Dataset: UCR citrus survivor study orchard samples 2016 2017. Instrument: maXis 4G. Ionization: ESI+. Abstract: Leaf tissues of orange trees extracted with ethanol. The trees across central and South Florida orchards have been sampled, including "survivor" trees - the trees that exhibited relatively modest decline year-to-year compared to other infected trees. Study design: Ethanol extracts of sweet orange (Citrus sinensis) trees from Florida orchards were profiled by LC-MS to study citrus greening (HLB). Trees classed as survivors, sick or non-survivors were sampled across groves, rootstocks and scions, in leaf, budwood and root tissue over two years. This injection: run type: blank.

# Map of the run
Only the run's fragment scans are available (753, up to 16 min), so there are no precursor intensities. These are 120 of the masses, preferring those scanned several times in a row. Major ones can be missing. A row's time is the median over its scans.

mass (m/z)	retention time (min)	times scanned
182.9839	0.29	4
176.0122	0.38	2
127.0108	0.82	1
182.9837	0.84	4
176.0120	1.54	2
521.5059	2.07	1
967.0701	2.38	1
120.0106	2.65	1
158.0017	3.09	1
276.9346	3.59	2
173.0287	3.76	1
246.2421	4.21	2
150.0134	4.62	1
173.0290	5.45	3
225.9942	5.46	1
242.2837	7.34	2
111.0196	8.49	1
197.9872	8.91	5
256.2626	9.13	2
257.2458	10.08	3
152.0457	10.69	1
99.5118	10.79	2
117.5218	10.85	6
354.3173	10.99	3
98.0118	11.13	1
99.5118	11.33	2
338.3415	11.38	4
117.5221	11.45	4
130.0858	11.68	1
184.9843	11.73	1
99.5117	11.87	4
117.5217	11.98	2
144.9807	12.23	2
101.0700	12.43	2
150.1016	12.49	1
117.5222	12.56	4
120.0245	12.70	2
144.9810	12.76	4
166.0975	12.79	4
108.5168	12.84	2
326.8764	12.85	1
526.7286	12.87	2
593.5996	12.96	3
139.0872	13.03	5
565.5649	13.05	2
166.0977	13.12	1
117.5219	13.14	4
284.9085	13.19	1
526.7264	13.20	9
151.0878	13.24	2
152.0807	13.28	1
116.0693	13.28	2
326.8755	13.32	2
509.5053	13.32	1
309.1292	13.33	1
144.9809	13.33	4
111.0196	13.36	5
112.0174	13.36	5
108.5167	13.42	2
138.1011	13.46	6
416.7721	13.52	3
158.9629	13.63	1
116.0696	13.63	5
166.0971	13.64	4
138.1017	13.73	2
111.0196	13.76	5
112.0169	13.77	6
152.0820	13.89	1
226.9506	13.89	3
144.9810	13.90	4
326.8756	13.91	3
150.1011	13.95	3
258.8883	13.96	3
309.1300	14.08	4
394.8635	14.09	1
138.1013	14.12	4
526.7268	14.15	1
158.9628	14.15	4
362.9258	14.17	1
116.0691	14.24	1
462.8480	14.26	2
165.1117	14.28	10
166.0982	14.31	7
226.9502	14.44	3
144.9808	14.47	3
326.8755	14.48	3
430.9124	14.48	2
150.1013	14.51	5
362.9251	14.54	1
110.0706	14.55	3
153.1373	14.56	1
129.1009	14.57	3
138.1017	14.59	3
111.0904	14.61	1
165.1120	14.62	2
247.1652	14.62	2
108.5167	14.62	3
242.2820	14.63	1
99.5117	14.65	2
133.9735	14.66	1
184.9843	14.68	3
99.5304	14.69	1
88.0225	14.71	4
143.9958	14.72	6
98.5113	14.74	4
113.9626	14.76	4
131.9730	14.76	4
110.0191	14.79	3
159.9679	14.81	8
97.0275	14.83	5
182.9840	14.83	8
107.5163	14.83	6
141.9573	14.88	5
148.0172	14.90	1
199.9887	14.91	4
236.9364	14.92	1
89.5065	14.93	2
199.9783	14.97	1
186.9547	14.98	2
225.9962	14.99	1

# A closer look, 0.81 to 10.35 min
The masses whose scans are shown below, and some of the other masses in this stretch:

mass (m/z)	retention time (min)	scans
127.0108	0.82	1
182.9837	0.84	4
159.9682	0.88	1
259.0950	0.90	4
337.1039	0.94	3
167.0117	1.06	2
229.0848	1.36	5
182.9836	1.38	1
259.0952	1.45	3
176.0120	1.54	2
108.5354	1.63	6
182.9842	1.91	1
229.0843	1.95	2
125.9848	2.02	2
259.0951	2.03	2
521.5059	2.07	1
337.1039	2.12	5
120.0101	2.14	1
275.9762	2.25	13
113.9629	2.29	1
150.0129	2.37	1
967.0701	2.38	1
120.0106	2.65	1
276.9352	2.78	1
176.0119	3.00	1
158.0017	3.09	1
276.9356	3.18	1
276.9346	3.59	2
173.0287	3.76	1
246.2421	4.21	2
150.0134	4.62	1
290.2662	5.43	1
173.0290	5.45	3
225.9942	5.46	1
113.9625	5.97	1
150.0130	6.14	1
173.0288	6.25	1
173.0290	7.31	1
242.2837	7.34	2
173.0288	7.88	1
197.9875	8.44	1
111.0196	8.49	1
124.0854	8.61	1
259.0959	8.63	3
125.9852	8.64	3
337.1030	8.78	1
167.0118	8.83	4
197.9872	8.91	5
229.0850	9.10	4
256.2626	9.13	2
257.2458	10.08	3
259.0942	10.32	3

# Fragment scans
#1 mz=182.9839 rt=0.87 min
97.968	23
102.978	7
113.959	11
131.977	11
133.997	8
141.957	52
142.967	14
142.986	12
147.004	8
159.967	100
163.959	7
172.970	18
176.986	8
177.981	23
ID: Likely inorganic or metal-containing ion. Confidence 0.80.

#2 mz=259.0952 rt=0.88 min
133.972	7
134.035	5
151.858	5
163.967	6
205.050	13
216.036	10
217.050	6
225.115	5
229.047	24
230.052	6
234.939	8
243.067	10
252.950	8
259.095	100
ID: Composition C15H15O4+; not identified further. This scan alone may not settle the call.

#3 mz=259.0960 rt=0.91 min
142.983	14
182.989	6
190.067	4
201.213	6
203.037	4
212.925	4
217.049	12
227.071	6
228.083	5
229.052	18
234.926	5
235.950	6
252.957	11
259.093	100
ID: Losses from the precursor: CH4O to 227.071, C3H6 to 217.049.

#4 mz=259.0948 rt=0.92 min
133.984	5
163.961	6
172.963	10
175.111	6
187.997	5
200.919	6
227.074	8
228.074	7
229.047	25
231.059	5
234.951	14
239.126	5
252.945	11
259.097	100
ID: Composition C15H15O4+; not identified further. This scan alone may not settle the call.

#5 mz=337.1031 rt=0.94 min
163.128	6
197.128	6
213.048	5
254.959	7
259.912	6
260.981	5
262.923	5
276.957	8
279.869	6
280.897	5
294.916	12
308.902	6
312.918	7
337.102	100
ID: Best ion formula, uncertain: C18H18NaO5+. This scan alone may not settle the call.

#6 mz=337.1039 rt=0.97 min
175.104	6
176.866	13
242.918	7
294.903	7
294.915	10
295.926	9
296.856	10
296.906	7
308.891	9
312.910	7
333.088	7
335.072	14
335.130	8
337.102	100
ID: Best ion formula, uncertain: C18H18NaO5+. This scan alone may not settle the call.

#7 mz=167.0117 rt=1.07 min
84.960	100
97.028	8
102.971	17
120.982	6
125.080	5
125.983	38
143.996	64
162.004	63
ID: Likely inorganic or metal-containing ion. Confidence 0.80.

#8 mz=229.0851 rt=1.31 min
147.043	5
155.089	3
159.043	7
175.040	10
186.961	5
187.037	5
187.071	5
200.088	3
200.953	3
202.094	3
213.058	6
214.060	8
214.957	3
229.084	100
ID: Composition C14H13O3+; not identified further. This scan alone may not settle the call.

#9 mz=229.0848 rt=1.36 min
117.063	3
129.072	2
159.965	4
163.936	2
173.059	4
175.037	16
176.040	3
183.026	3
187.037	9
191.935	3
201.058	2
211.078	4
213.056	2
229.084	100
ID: Best ion formula, uncertain: C14H13O3+.

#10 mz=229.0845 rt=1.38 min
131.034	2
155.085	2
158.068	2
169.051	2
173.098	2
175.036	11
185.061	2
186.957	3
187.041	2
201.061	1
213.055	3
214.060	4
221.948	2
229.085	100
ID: Best ion formula, uncertain: C14H13O3+.

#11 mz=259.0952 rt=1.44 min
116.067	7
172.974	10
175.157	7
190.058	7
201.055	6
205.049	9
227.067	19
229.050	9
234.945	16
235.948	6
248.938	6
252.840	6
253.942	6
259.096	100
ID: Composition C15H15O4+; not identified further. This scan alone may not settle the call.

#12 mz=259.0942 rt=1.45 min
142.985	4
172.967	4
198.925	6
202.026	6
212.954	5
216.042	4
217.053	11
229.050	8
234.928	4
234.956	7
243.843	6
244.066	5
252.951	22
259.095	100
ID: Composition C15H15O4+; not identified further. This scan alone may not settle the call.

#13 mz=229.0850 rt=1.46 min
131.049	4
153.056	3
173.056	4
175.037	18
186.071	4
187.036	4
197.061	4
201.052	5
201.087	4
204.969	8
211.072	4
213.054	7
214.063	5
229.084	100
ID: Composition C14H13O3+; not identified further.

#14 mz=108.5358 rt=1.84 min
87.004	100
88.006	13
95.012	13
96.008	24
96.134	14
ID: No confident match or formula.

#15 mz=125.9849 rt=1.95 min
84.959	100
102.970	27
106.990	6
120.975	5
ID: Probably not a sample metabolite as such: calcium adduct ion, CaC3H4NO2+. Confidence 0.89.

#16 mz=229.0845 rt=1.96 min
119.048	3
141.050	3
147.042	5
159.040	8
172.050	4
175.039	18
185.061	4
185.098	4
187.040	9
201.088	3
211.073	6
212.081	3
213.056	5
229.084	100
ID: Best ion formula, uncertain: C14H13O3+.

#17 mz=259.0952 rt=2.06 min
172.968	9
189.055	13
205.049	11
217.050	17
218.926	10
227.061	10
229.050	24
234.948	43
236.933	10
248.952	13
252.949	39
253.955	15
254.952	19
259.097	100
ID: Composition C15H15O4+; not identified further. This scan alone may not settle the call.

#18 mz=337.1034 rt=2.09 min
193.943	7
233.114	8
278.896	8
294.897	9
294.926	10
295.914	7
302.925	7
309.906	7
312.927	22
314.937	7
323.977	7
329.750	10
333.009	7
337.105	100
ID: Best ion formula, uncertain: C18H18NaO5+. Another ion of the same compound would help confirm this.

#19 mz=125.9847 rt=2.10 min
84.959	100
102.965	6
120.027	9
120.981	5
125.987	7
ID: Probably not a sample metabolite as such: calcium adduct ion, CaC3H4NO2+. Confidence 0.89.

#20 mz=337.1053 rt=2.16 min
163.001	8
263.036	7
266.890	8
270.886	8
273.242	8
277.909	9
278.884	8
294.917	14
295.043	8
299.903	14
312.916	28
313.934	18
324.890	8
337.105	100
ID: Best ion formula, uncertain: C18H18NaO5+. Another ion of the same compound would help confirm this.

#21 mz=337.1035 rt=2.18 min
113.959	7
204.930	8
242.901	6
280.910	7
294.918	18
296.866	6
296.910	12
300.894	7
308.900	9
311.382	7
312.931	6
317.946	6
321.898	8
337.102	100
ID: Best ion formula, uncertain: C18H18NaO5+. Another ion of the same compound would help confirm this.

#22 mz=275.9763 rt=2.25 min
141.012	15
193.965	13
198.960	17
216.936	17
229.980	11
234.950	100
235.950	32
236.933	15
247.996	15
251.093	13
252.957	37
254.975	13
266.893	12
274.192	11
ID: Likely inorganic or metal-containing ion. This scan alone may not settle the call. Confidence 0.57.

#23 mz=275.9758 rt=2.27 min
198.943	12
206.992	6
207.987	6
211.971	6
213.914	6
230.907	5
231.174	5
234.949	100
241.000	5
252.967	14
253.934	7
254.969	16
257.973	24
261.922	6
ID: Likely inorganic or metal-containing ion. This scan alone may not settle the call. Confidence 0.61.

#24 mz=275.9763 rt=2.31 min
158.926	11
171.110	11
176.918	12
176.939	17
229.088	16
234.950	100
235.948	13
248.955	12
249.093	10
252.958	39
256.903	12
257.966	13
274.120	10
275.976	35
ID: Likely inorganic or metal-containing ion. This scan alone may not settle the call. Confidence 0.56.

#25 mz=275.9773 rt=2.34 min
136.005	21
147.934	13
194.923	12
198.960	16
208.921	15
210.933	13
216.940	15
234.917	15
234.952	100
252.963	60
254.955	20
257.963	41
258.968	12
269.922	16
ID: Likely inorganic or metal-containing ion. This scan alone may not settle the call. Confidence 0.73.

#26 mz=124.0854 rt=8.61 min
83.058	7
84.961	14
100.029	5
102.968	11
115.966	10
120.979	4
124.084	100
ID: Likely inorganic or metal-containing ion. This scan alone may not settle the call. Confidence 0.59.

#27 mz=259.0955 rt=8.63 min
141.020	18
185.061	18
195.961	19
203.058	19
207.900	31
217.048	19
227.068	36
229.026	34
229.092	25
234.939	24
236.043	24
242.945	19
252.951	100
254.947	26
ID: Losses from the precursor: CH4O to 227.068, C3H6 to 217.048.

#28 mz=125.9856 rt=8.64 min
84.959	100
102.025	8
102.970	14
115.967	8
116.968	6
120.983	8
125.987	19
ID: Probably not a sample metabolite as such: calcium adduct ion, CaC3H4NO2+. Confidence 0.89.

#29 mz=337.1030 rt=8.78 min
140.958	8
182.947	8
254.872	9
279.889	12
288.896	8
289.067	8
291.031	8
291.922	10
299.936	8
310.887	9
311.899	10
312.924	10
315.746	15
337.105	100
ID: Best ion formula, uncertain: C18H18NaO5+. This scan alone may not settle the call.

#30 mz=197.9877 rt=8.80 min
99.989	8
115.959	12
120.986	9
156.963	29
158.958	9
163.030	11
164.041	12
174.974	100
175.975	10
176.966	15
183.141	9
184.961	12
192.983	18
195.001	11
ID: Likely inorganic or metal-containing ion. This scan alone may not settle the call. Confidence 0.78.

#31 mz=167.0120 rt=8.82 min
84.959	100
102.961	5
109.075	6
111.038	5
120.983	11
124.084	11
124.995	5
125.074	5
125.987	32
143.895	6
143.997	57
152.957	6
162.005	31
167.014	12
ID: Likely inorganic or metal-containing ion. Confidence 0.80.

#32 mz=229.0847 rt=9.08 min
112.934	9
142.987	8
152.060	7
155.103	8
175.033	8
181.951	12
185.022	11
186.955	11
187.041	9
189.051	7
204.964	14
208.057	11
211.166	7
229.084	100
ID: Composition C14H13O3+; not identified further. This scan alone may not settle the call.

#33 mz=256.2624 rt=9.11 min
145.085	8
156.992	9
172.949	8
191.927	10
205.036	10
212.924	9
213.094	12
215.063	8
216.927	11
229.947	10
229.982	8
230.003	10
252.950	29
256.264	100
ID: Best ion formula, uncertain: C16H34NO+. This scan alone may not settle the call.

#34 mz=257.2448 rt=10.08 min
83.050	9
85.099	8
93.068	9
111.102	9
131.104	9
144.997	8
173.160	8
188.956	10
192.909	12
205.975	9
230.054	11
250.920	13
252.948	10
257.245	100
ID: Best ion formula, uncertain: C16H33O2+. This scan alone may not settle the call.

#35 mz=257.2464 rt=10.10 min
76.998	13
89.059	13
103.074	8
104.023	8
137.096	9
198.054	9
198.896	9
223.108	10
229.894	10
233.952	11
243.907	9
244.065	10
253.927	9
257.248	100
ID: Composition C16H33O2+; not identified further. This scan alone may not settle the call.

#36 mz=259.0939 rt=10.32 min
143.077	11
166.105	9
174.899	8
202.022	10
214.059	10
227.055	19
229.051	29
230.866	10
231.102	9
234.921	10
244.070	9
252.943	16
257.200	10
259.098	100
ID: Composition C15H15O4+; not identified further. This scan alone may not settle the call.

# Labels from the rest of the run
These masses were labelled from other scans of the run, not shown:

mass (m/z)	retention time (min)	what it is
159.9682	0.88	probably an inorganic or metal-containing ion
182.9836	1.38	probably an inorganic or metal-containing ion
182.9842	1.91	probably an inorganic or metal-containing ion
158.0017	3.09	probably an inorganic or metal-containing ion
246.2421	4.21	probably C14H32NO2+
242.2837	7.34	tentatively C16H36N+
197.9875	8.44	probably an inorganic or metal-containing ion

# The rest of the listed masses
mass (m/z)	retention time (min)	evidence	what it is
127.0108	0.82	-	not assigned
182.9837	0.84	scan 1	probably an inorganic or metal-containing ion
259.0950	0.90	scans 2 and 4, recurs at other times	probably C15H15O4+ (perhaps background, or a peak's tail)
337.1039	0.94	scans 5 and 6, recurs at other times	tentatively C18H18NaO5+ (perhaps background, or a peak's tail)
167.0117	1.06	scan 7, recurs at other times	probably an inorganic or metal-containing ion (perhaps background, or a peak's tail)
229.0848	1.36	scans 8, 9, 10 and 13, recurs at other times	probably C14H13O3+ (perhaps background, or a peak's tail)
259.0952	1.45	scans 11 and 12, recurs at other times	probably C15H15O4+ (perhaps background, or a peak's tail)
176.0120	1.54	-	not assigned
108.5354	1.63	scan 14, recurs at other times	not assigned (perhaps background, or a peak's tail)
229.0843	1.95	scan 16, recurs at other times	tentatively C14H13O3+ (perhaps background, or a peak's tail)
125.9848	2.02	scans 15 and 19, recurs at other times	probably a calcium adduct ion (perhaps background, or a peak's tail)
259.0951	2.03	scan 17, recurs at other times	probably C15H15O4+ (perhaps background, or a peak's tail)
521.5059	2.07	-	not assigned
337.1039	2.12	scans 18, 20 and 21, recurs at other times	tentatively C18H18NaO5+ (perhaps background, or a peak's tail)
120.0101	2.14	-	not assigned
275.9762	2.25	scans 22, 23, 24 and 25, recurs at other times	probably an inorganic or metal-containing ion (perhaps background, or a peak's tail)
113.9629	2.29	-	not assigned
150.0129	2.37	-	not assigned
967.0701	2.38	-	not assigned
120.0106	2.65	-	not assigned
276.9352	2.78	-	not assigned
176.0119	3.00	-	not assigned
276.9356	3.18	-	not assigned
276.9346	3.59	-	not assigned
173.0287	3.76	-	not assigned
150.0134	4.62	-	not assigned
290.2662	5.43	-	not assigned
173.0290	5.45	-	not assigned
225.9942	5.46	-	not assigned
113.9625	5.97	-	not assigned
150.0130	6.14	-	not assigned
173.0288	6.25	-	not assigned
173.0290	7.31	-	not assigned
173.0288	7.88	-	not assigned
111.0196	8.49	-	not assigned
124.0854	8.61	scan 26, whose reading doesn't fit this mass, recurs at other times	not assigned (perhaps background, or a peak's tail)
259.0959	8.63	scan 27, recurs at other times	not assigned (perhaps background, or a peak's tail)
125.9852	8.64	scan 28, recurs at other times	probably a calcium adduct ion (perhaps background, or a peak's tail)
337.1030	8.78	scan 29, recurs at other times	tentatively C18H18NaO5+ (perhaps background, or a peak's tail)
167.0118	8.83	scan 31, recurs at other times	probably an inorganic or metal-containing ion (perhaps background, or a peak's tail)
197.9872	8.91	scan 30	probably an inorganic or metal-containing ion
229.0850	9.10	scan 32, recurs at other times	probably C14H13O3+ (perhaps background, or a peak's tail)
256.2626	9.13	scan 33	tentatively C16H34NO+
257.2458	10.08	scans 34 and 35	tentatively C16H33O2+
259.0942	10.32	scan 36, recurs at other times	probably C15H15O4+ (perhaps background, or a peak's tail)